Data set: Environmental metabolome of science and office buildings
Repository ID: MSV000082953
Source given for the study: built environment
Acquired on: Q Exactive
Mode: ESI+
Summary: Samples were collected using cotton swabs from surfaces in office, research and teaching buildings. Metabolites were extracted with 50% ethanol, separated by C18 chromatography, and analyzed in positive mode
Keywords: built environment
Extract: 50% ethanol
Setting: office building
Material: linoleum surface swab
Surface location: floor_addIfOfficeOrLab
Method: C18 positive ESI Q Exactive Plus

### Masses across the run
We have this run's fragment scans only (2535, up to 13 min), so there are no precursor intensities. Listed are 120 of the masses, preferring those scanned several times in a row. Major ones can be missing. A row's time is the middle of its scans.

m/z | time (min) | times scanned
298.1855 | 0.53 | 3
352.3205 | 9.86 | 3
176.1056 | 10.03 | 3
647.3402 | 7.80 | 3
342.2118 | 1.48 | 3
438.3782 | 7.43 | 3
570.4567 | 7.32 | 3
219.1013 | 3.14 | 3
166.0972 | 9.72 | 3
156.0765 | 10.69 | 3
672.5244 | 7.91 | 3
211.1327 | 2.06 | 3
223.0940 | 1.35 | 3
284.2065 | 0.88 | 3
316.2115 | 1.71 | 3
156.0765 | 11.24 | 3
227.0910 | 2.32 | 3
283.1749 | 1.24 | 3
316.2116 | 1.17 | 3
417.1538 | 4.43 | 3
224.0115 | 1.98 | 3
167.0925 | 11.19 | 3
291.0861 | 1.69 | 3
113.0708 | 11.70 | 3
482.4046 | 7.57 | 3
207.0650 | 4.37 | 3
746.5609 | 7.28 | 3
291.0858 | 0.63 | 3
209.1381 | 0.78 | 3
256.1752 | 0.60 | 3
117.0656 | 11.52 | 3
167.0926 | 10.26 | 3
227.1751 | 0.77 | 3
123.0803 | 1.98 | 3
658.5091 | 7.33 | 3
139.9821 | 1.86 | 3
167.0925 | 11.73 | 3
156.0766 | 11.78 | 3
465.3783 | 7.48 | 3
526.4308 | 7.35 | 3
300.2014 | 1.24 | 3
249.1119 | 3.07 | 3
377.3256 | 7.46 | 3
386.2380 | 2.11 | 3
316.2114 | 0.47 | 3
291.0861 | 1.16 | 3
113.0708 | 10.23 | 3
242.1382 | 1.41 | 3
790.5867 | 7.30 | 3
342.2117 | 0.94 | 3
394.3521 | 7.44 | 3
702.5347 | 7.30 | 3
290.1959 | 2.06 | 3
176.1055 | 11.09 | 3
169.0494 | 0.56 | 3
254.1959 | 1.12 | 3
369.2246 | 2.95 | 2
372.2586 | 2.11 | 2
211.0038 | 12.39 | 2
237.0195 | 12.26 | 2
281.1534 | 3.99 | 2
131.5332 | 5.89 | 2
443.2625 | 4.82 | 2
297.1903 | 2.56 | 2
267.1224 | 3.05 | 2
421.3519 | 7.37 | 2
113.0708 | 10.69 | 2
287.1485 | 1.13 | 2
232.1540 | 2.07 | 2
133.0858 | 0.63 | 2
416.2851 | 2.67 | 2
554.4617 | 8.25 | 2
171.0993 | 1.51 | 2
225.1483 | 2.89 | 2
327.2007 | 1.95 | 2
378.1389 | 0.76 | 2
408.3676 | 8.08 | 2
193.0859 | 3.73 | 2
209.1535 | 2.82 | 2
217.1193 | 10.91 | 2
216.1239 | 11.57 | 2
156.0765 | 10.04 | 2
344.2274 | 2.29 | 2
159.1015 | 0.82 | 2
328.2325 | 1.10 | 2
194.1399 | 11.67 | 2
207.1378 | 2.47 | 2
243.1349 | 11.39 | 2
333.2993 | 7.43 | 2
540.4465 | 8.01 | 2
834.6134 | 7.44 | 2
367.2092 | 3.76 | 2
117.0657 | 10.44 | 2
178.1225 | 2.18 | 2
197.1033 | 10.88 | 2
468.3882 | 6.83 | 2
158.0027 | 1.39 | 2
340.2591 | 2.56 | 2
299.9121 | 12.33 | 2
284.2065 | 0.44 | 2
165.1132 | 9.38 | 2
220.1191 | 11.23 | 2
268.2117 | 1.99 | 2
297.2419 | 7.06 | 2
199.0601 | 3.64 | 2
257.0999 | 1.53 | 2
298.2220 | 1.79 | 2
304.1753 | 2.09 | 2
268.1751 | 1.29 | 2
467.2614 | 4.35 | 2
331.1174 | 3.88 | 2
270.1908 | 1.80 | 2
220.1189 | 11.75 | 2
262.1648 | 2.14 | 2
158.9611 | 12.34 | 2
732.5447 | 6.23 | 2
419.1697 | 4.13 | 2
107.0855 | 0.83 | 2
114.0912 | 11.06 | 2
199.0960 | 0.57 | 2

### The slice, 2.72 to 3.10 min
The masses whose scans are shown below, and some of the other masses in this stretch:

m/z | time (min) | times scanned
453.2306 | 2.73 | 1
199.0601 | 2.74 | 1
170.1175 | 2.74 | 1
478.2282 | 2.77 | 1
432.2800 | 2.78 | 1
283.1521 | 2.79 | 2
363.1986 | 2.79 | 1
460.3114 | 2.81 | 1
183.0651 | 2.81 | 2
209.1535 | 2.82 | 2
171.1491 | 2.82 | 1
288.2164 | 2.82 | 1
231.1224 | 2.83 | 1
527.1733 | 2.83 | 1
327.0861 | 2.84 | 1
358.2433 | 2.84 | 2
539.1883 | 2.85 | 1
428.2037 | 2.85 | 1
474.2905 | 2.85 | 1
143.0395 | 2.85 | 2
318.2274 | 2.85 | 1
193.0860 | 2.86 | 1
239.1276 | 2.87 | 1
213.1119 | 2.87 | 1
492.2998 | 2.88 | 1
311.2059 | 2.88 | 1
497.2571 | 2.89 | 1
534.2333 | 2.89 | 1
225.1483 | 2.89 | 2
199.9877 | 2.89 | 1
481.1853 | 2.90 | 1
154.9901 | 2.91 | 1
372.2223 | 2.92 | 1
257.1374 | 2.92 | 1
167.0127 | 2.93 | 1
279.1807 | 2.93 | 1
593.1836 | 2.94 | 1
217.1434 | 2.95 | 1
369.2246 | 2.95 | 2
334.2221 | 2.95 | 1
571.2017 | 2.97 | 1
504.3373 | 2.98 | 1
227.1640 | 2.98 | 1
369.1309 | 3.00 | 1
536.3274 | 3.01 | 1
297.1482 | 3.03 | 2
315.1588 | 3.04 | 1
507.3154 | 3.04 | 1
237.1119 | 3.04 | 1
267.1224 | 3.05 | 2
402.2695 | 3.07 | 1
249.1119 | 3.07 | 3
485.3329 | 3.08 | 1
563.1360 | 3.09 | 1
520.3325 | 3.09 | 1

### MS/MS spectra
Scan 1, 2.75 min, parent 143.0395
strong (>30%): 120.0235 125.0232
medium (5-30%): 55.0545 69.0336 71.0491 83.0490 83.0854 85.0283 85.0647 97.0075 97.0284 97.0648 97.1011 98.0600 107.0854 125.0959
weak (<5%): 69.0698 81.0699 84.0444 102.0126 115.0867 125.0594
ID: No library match. No formula scored well. Low-mass fragments fit 98.0600 C5H8NO+, 97.0648 C6H9O+, 83.0490 C5H7O+, 71.0491 C4H7O+, 69.0336 C4H5O+.

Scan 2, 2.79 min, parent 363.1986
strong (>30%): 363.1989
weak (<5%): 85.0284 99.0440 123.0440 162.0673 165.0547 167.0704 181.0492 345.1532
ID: Tentatively COCCOCCOCCOCCOCCOCCOCCO (C15H32O8, [M+Na]+). This ion alone may not settle the call.
Annotated peaks: m/z 85.0284 C4H5O2+ | m/z 99.0440 C5H7O2+ | m/z 123.0440 C7H7O2+ | m/z 162.0673 C10H10O2+• | m/z 165.0547 C9H9O3+ | m/z 167.0704 C9H11O3+ | m/z 363.1989 precursor

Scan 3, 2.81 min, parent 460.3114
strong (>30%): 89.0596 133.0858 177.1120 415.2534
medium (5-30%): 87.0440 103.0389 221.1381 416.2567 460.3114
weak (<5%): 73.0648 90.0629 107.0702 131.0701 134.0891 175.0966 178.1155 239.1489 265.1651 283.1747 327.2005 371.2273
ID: Tentatively PEG-10EO, CCOCCOCCOCCOCCOCCOCCOCCOCCOCCO (C20H42O10, [M+NH4]+).
Annotated peaks: m/z 87.0440 C4H7O2+ | m/z 89.0596 C4H9O2+ | m/z 103.0389 C4H7O3+ | m/z 133.0858 C6H13O3+ | m/z 177.1120 C8H17O4+ | m/z 221.1381 C10H21O5+ | m/z 371.2273 C16H35O9+ loss of C4H11NO | m/z 415.2534 C18H39O10+ loss of C2H7N | m/z 460.3114 precursor
Candidates for C20H42O10 [M+NH4]+, with the chance of each: PEG-10EO, CCOCCOCCOCCOCCOCCOCCOCCOCCOCCO, p=55% | something else, p=45%

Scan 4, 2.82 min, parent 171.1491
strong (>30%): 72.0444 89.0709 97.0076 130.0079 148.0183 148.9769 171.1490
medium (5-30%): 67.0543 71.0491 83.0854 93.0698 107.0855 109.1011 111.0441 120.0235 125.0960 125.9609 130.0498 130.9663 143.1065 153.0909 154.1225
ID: Composition C9H19N2O+; not identified further. A better scan would help confirm this.

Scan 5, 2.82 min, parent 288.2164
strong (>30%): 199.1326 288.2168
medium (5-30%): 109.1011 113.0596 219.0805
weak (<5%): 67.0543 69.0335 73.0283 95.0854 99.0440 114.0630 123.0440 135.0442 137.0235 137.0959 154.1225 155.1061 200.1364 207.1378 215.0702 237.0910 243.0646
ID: Ion formula probably C15H30NO4+.
Annotated peaks: m/z 109.1011 C8H13+ | m/z 113.0596 C6H9O2+ | m/z 199.1326 C11H19O3+ loss of C4H11NO | m/z 288.2168 precursor

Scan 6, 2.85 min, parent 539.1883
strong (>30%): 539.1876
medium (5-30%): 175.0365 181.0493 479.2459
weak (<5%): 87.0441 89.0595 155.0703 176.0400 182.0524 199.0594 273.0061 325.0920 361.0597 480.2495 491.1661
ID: C27H32NaO10+; most likely C27H32O10 as [M+Na]+. No structure assigned.
Annotated peaks: m/z 155.0703 C8H11O3+ | m/z 175.0365 C8H8NaO3+ | m/z 181.0493 C9H9O4+ | m/z 199.0594 C9H11O5+ | m/z 325.0920 C15H17O8+ | m/z 491.1661 C26H28NaO8+ loss of CH4O2 | m/z 539.1876 precursor
Candidates for C27H32O10 [M+Na]+, with the chance of each: COc1cc(C(O)C(CO)Oc2ccc(C(O)C(CO)c3ccc(O)c(OC)c3)cc2OC)ccc1O, p=24% | something else, p=76%

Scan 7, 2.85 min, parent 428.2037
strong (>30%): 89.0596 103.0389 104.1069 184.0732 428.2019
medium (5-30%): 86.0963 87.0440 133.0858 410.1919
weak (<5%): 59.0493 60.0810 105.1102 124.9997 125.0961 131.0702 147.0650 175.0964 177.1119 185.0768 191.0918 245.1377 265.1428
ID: Probably LPC 9:1;O2, C17H34NO9P, as [M+H]+.
Annotated peaks: m/z 60.0810 C3H10N+ | m/z 86.0963 C5H12N+ | m/z 87.0440 C4H7O2+ | m/z 89.0596 C4H9O2+ | m/z 103.0389 C4H7O3+ | m/z 104.1069 C5H14NO+ | m/z 133.0858 C6H13O3+ | m/z 177.1119 C8H17O4+ | m/z 184.0732 C5H15NO4P+ | m/z 410.1919 C17H33NO8P+ loss of H2O | m/z 428.2019 precursor

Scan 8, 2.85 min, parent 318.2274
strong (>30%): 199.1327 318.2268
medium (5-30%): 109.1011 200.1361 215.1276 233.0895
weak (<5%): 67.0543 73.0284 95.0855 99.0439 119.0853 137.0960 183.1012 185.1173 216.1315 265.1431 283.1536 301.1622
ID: Ion formula probably C16H32NO5+. The call may need more than this one scan.
Annotated peaks: m/z 73.0284 C3H5O2+ | m/z 109.1011 C8H13+ | m/z 199.1327 C11H19O3+ | m/z 215.1276 C11H19O4+ | m/z 318.2268 precursor

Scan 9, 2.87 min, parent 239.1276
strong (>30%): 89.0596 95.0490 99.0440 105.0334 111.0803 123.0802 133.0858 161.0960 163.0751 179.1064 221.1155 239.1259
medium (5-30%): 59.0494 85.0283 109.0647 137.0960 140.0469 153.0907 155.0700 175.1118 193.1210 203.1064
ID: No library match. No formula scored well. Mass differences fit 2 H2O to 203.1064, C2H4O2 to 179.1064, CH2O2 + H2O to 175.1118. Low-mass fragments fit 155.0700 C8H11O3+, 137.0960 C9H13O+, 133.0858 C6H13O3+, 123.0802 C8H11O+, 111.0803 C7H11O+, 109.0647 C7H9O+, 99.0440 C5H7O2+, 95.0490 C6H7O+, 89.0596 C4H9O2+, 85.0283 C4H5O2+, 59.0494 C3H7O+. Commonly read as 133.0858 (polyethylene glycol unit), 89.0596 (polyethylene glycol unit), though other structures fit.

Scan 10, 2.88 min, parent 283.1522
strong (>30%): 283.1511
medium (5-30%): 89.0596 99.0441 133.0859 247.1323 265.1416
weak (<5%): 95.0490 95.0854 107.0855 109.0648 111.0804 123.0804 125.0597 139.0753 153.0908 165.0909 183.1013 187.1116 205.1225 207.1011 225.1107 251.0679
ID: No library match. No formula scored well. Mass differences fit H2O to 265.1416, 2 H2O to 247.1323. Low-mass fragments fit 165.0909 C10H13O2+, 153.0908 C9H13O2+, 139.0753 C8H11O2+, 133.0859 C6H13O3+, 125.0597 C7H9O2+, 123.0804 C8H11O+, 111.0804 C7H11O+, 109.0648 C7H9O+, 107.0855 C8H11+, 99.0441 C5H7O2+, 95.0854 C7H11+, 95.0490 C6H7O+, 89.0596 C4H9O2+. Commonly read as 133.0859 (polyethylene glycol unit), 89.0596 (polyethylene glycol unit), though other structures fit.

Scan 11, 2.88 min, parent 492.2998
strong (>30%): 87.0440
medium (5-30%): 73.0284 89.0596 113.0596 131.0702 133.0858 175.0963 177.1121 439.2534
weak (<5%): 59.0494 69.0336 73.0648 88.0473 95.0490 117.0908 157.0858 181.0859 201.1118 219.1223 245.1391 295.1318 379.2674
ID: Tentatively OCCOCCOCCOCCOCCOOCCOCCOCCOCCOCCO or a related isomer (C20H42O12, [M+NH4]+). Class: Organooxygen compounds.
Annotated peaks: m/z 73.0284 C3H5O2+ | m/z 87.0440 C4H7O2+ | m/z 89.0596 C4H9O2+ | m/z 113.0596 C6H9O2+ | m/z 131.0702 C6H11O3+ | m/z 133.0858 C6H13O3+ | m/z 157.0858 C8H13O3+ | m/z 175.0963 C8H15O4+ | m/z 177.1121 C8H17O4+ | m/z 219.1223 C10H19O5+ | m/z 379.2674 C19H39O7+ | m/z 439.2534 C20H39O10+ loss of 2 H2O + NH3
Candidates for C20H42O12 [M+NH4]+, with the chance of each: OCCOCCOCCOCCOCCOOCCOCCOCCOCCOCCO, p=20% | something else, p=80%

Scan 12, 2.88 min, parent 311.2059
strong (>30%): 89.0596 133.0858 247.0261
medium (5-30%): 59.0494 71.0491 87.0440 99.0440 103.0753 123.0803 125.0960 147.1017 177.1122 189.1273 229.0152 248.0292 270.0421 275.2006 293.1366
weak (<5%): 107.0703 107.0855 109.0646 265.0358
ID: Ion formula probably C14H31O7+.
Annotated peaks: m/z 59.0494 C3H7O+ | m/z 71.0491 C4H7O+ | m/z 87.0440 C4H7O2+ | m/z 89.0596 C4H9O2+ | m/z 99.0440 C5H7O2+ | m/z 103.0753 C5H11O2+ | m/z 107.0703 C4H11O3+ | m/z 107.0855 C8H11+ | m/z 109.0646 C7H9O+ | m/z 123.0803 C8H11O+ | m/z 125.0960 C8H13O+ | m/z 133.0858 C6H13O3+ | m/z 147.1017 C7H15O3+ | m/z 177.1122 C8H17O4+

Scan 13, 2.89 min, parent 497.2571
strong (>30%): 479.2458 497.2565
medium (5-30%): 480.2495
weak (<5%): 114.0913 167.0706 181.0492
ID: Elutes with scan 11, and together they fit one molecule, C20H42O12, as [M+NH4]+ there and [M+Na]+ here. Tentatively OCCOCCOCCOCCOCCOOCCOCCOCCOCCOCCO or a related isomer (C20H42O12, [M+Na]+). This ion alone may not settle the call.
Annotated peaks: m/z 479.2458 C20H40NaO11+ loss of H2O | m/z 497.2565 precursor

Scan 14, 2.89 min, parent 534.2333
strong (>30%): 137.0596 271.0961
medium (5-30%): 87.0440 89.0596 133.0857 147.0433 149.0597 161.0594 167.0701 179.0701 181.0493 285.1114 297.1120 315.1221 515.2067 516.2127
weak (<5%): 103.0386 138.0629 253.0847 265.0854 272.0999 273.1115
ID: Comes out with scan 6, and the two masses fit one molecule, C27H32O10, as [M+Na]+ there and [M+NH4]+ here. The ion is then C27H36NO10+.
Annotated peaks: m/z 87.0440 C4H7O2+ | m/z 89.0596 C4H9O2+ | m/z 103.0386 C4H7O3+ | m/z 133.0857 C6H13O3+ | m/z 137.0596 C8H9O2+ | m/z 147.0433 C9H7O2+ | m/z 149.0597 C9H9O2+ | m/z 161.0594 C10H9O2+ | m/z 167.0701 C9H11O3+ | m/z 179.0701 C10H11O3+ | m/z 181.0493 C9H9O4+ | m/z 265.0854 C17H13O3+ | m/z 271.0961 C16H15O4+ | m/z 273.1115 C16H17O4+ | m/z 285.1114 C17H17O4+ | m/z 297.1120 C18H17O4+ | m/z 315.1221 C18H19O5+
Candidates for C27H32O10 [M+NH4]+, with the chance of each: COc1cc(C(O)C(CO)Oc2ccc(C(O)C(CO)c3ccc(O)c(OC)c3)cc2OC)ccc1O, p=32% | COc1cc(C(O)C(CO)Oc2ccc(C(O)C(CO)Oc3ccccc3OC)cc2OC)ccc1O, p=6% | something else, p=62%

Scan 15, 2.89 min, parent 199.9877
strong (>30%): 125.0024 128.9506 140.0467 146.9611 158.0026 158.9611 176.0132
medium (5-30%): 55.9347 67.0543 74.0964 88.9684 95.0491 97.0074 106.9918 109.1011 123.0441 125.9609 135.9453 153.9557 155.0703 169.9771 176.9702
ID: Likely iron adduct ion: FeC5H8N2O3+.

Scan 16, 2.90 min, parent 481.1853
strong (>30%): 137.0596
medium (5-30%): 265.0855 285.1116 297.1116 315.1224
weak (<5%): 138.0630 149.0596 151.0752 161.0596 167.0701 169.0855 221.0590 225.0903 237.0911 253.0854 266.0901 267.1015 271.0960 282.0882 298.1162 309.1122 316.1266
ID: Ion formula probably C27H29O8+.
Annotated peaks: m/z 137.0596 C8H9O2+ | m/z 265.0855 C17H13O3+ | m/z 285.1116 C17H17O4+ | m/z 297.1116 C18H17O4+ | m/z 315.1224 C18H19O5+

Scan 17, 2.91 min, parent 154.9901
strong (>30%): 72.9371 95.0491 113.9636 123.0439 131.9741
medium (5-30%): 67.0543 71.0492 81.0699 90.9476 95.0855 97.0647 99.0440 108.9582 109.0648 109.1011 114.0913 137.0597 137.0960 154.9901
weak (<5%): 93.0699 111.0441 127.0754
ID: Likely iron adduct ion: FeC4H7N2O+.

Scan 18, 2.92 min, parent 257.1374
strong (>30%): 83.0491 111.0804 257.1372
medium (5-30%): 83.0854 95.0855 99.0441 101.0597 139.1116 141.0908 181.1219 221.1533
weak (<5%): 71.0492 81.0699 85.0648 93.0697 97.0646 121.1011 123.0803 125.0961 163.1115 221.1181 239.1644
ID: Ion formula probably C13H21O5+. This ion alone may not settle the call.
Annotated peaks: m/z 71.0492 C4H7O+ | m/z 81.0699 C6H9+ | m/z 83.0491 C5H7O+ | m/z 83.0854 C6H11+ | m/z 85.0648 C5H9O+ | m/z 93.0697 C7H9+ | m/z 95.0855 C7H11+ | m/z 97.0646 C6H9O+ | m/z 99.0441 C5H7O2+ | m/z 101.0597 C5H9O2+ | m/z 111.0804 C7H11O+ | m/z 121.1011 C9H13+ | m/z 123.0803 C8H11O+ | m/z 125.0961 C8H13O+ | m/z 139.1116 C9H15O+ | m/z 141.0908 C8H13O2+ | m/z 163.1115 C11H15O+ loss of C2H6O4 | m/z 181.1219 C11H17O2+ loss of C2H4O3 | m/z 257.1372 precursor

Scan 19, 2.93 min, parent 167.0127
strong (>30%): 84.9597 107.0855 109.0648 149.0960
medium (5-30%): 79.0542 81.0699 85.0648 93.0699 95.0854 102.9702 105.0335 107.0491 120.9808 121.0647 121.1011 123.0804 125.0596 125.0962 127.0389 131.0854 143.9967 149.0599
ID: Reads as inorganic or metal-containing ion. A better scan would help confirm this.

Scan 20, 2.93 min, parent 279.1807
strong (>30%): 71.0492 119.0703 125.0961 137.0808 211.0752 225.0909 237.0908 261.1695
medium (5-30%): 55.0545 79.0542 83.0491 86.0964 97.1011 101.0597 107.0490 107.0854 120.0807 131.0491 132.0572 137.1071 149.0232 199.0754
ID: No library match. No formula scored well. Mass differences fit H2O to 261.1695. Low-mass fragments fit 137.1071 C8H13N2+, 137.0808 C5H13O4+, 120.0807 C8H10N+, 119.0703 C5H11O3+, 101.0597 C5H9O2+, 97.1011 C7H13+, 86.0964 C5H12N+, 79.0542 C6H7+, 71.0492 C4H7O+, 55.0545 C4H7+. Commonly read as 120.0807 (phenylalanine immonium), 86.0964 (leucine or isoleucine immonium), though other structures fit.

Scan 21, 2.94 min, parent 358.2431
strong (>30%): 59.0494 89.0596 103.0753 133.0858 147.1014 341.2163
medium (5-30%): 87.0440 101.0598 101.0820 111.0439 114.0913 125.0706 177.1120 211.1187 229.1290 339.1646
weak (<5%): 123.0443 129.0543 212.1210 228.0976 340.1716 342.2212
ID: Appears at about the same time as scan 2, and the two masses fit one molecule, C15H32O8, as [M+Na]+ there and [M+NH4]+ here. [M+NH4]+ of C15H32O8, probably COCCOCCOCCOCCOCCOCCOCCO. Class: Organooxygen compounds.
Annotated peaks: m/z 59.0494 C3H7O+ | m/z 87.0440 C4H7O2+ | m/z 89.0596 C4H9O2+ | m/z 101.0598 C5H9O2+ | m/z 103.0753 C5H11O2+ | m/z 111.0439 C6H7O2+ | m/z 123.0443 C7H7O2+ | m/z 133.0858 C6H13O3+ | m/z 147.1014 C7H15O3+ | m/z 177.1120 C8H17O4+ | m/z 341.2163 C15H33O8+ loss of NH3
Candidates for C15H32O8 [M+NH4]+, with the chance of each: COCCOCCOCCOCCOCCOCCOCCO, p=73% | something else, p=27%

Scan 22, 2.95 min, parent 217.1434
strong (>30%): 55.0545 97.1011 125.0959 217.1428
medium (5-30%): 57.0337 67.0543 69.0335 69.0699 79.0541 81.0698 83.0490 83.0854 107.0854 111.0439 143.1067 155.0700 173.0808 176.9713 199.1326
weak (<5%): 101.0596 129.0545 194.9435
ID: A weak lead: MG 8:0;O, C11H22O5, [M+H-H2O]+.
Annotated peaks: m/z 55.0545 C4H7+ | m/z 57.0337 C3H5O+ | m/z 67.0543 C5H7+ | m/z 69.0335 C4H5O+ | m/z 69.0699 C5H9+ | m/z 79.0541 C6H7+ | m/z 81.0698 C6H9+ | m/z 83.0490 C5H7O+ | m/z 83.0854 C6H11+ | m/z 97.1011 C7H13+ | m/z 101.0596 C5H9O2+ | m/z 107.0854 C8H11+ | m/z 111.0439 C6H7O2+ | m/z 125.0959 C8H13O+ loss of C3H8O3 | m/z 129.0545 C6H9O3+ loss of C5H12O | m/z 143.1067 C8H15O2+ loss of C3H6O2 | m/z 155.0700 C8H11O3+ | m/z 173.0808 C8H13O4+ loss of C3H8 | m/z 199.1326 C11H19O3+ loss of H2O | m/z 217.1428 precursor

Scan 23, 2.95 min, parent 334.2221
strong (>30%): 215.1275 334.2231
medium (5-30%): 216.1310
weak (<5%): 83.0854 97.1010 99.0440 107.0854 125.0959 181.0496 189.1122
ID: Ion formula probably C16H32NO6+. A better scan would help confirm this.
Annotated peaks: m/z 125.0959 C8H13O+ | m/z 215.1275 C11H19O4+ | m/z 334.2231 precursor

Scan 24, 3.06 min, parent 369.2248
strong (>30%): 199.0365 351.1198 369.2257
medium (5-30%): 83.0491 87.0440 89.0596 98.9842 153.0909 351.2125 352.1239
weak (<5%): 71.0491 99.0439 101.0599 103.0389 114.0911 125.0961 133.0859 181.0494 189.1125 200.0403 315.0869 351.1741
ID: Ion formula probably C18H34NaO6+. A better scan would help confirm this.

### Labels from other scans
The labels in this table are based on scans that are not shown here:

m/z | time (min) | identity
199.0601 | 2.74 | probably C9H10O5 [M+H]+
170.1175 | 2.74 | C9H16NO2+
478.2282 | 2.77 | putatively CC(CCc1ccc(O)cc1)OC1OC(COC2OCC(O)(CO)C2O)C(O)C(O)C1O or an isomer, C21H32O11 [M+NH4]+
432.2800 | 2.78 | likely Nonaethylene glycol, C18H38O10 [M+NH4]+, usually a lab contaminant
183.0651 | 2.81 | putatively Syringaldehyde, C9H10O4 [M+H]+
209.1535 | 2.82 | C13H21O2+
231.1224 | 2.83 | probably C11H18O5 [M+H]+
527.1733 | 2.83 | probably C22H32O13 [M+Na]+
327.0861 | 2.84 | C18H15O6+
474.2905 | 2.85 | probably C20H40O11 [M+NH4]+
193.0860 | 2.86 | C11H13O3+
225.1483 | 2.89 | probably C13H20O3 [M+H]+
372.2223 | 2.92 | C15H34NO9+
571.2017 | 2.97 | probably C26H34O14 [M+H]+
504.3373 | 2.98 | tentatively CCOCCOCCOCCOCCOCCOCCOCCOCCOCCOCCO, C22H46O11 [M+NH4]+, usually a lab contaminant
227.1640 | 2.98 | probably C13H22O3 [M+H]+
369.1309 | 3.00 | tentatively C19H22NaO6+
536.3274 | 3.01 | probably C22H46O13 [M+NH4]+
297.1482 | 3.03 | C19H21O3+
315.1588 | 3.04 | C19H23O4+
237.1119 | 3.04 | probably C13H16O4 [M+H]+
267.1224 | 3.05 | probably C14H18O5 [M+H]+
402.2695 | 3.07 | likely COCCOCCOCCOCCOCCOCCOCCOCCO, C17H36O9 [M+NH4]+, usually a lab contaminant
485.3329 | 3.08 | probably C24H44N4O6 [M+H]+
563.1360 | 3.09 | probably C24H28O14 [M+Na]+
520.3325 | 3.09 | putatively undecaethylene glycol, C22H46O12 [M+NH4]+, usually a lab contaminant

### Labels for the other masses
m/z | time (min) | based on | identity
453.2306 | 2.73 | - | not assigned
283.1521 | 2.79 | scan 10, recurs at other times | not assigned (perhaps background, or a peak's tail)
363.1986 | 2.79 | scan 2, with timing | probably [M+Na]+ of the molecule that gives 358.2433 (likely COCCOCCOCCOCCOCCOCCOCCO), usually a lab contaminant
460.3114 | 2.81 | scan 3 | tentatively PEG-10EO, C20H42O10 [M+NH4]+, usually a lab contaminant
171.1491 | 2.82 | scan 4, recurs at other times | probably C9H19N2O+ (perhaps background, or a peak's tail)
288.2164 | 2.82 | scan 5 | tentatively C15H30NO4+
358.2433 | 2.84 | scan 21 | likely COCCOCCOCCOCCOCCOCCOCCO, C15H32O8 [M+NH4]+, usually a lab contaminant
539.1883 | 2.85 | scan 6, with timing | probably [M+Na]+ of the molecule that gives 534.2333 (C27H32O10)
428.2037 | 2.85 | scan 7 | likely LPC 9:1;O2, C17H34NO9P [M+H]+
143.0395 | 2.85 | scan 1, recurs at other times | not assigned (perhaps background, or a peak's tail)
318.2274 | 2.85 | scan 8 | tentatively C16H32NO5+
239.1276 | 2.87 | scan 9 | not assigned
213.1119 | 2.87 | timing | probably [M+H-H2O]+ of the molecule that gives 231.1224 (C11H18O5)
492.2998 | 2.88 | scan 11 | tentatively OCCOCCOCCOCCOCCOOCCOCCOCCOCCOCCO or an isomer, C20H42O12 [M+NH4]+, usually a lab contaminant
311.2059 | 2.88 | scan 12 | tentatively C14H31O7+
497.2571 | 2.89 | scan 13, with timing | probably [M+Na]+ of the molecule that gives 492.2998 (tentatively OCCOCCOCCOCCOCCOOCCOCCOCCOCCOCCO or an isomer), usually a lab contaminant
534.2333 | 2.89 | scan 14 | probably C27H32O10 [M+NH4]+
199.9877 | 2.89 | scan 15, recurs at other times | probably an iron adduct ion (perhaps background, or a peak's tail)
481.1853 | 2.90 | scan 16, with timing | probably [M+H-2H2O]+ of the molecule that gives 534.2333 (C27H32O10)
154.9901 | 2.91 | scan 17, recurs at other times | probably an iron adduct ion (perhaps background, or a peak's tail)
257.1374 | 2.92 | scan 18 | tentatively C13H21O5+
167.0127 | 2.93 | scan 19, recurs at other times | probably an inorganic or metal-containing ion (perhaps background, or a peak's tail)
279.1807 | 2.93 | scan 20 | not assigned
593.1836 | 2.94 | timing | probably [M+Na]+ of the molecule that gives 571.2017 (C26H34O14)
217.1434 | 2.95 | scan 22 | tentatively MG 8:0;O, C11H22O5 [M+H-H2O]+
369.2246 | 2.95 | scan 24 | tentatively C18H34NaO6+
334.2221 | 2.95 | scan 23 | tentatively C16H32NO6+
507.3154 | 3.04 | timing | probably [M+Na]+ of the molecule that gives 485.3329 (C24H44N4O6)
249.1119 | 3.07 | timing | probably [M+H-H2O]+ of the molecule that gives 267.1224 (C14H18O5)

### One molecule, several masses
- At 2.83 min, 2 masses probably come from one molecule, C11H18O5: 231.1224 [M+H]+ and 213.1119 [M+H-H2O]+.
- At 2.84 min, 2 masses probably come from one molecule, likely COCCOCCOCCOCCOCCOCCOCCO (C15H32O8), usually a lab contaminant: 358.2433 [M+NH4]+ and 363.1986 [M+Na]+.
- At 2.88 min, 2 masses probably come from one molecule, tentatively OCCOCCOCCOCCOCCOOCCOCCOCCOCCOCCO or an isomer (C20H42O12), usually a lab contaminant: 492.2998 [M+NH4]+ and 497.2571 [M+Na]+.
- At 2.89 min, 3 masses probably come from one molecule, C27H32O10: 534.2333 [M+NH4]+, 539.1883 [M+Na]+ and 481.1853 [M+H-2H2O]+.
- At 2.97 min, 2 masses probably come from one molecule, C26H34O14: 571.2017 [M+H]+ and 593.1836 [M+Na]+.
- At 3.05 min, 2 masses probably come from one molecule, C14H18O5: 267.1224 [M+H]+ and 249.1119 [M+H-H2O]+.
- At 3.08 min, 2 masses probably come from one molecule, C24H44N4O6: 485.3329 [M+H]+ and 507.3154 [M+Na]+.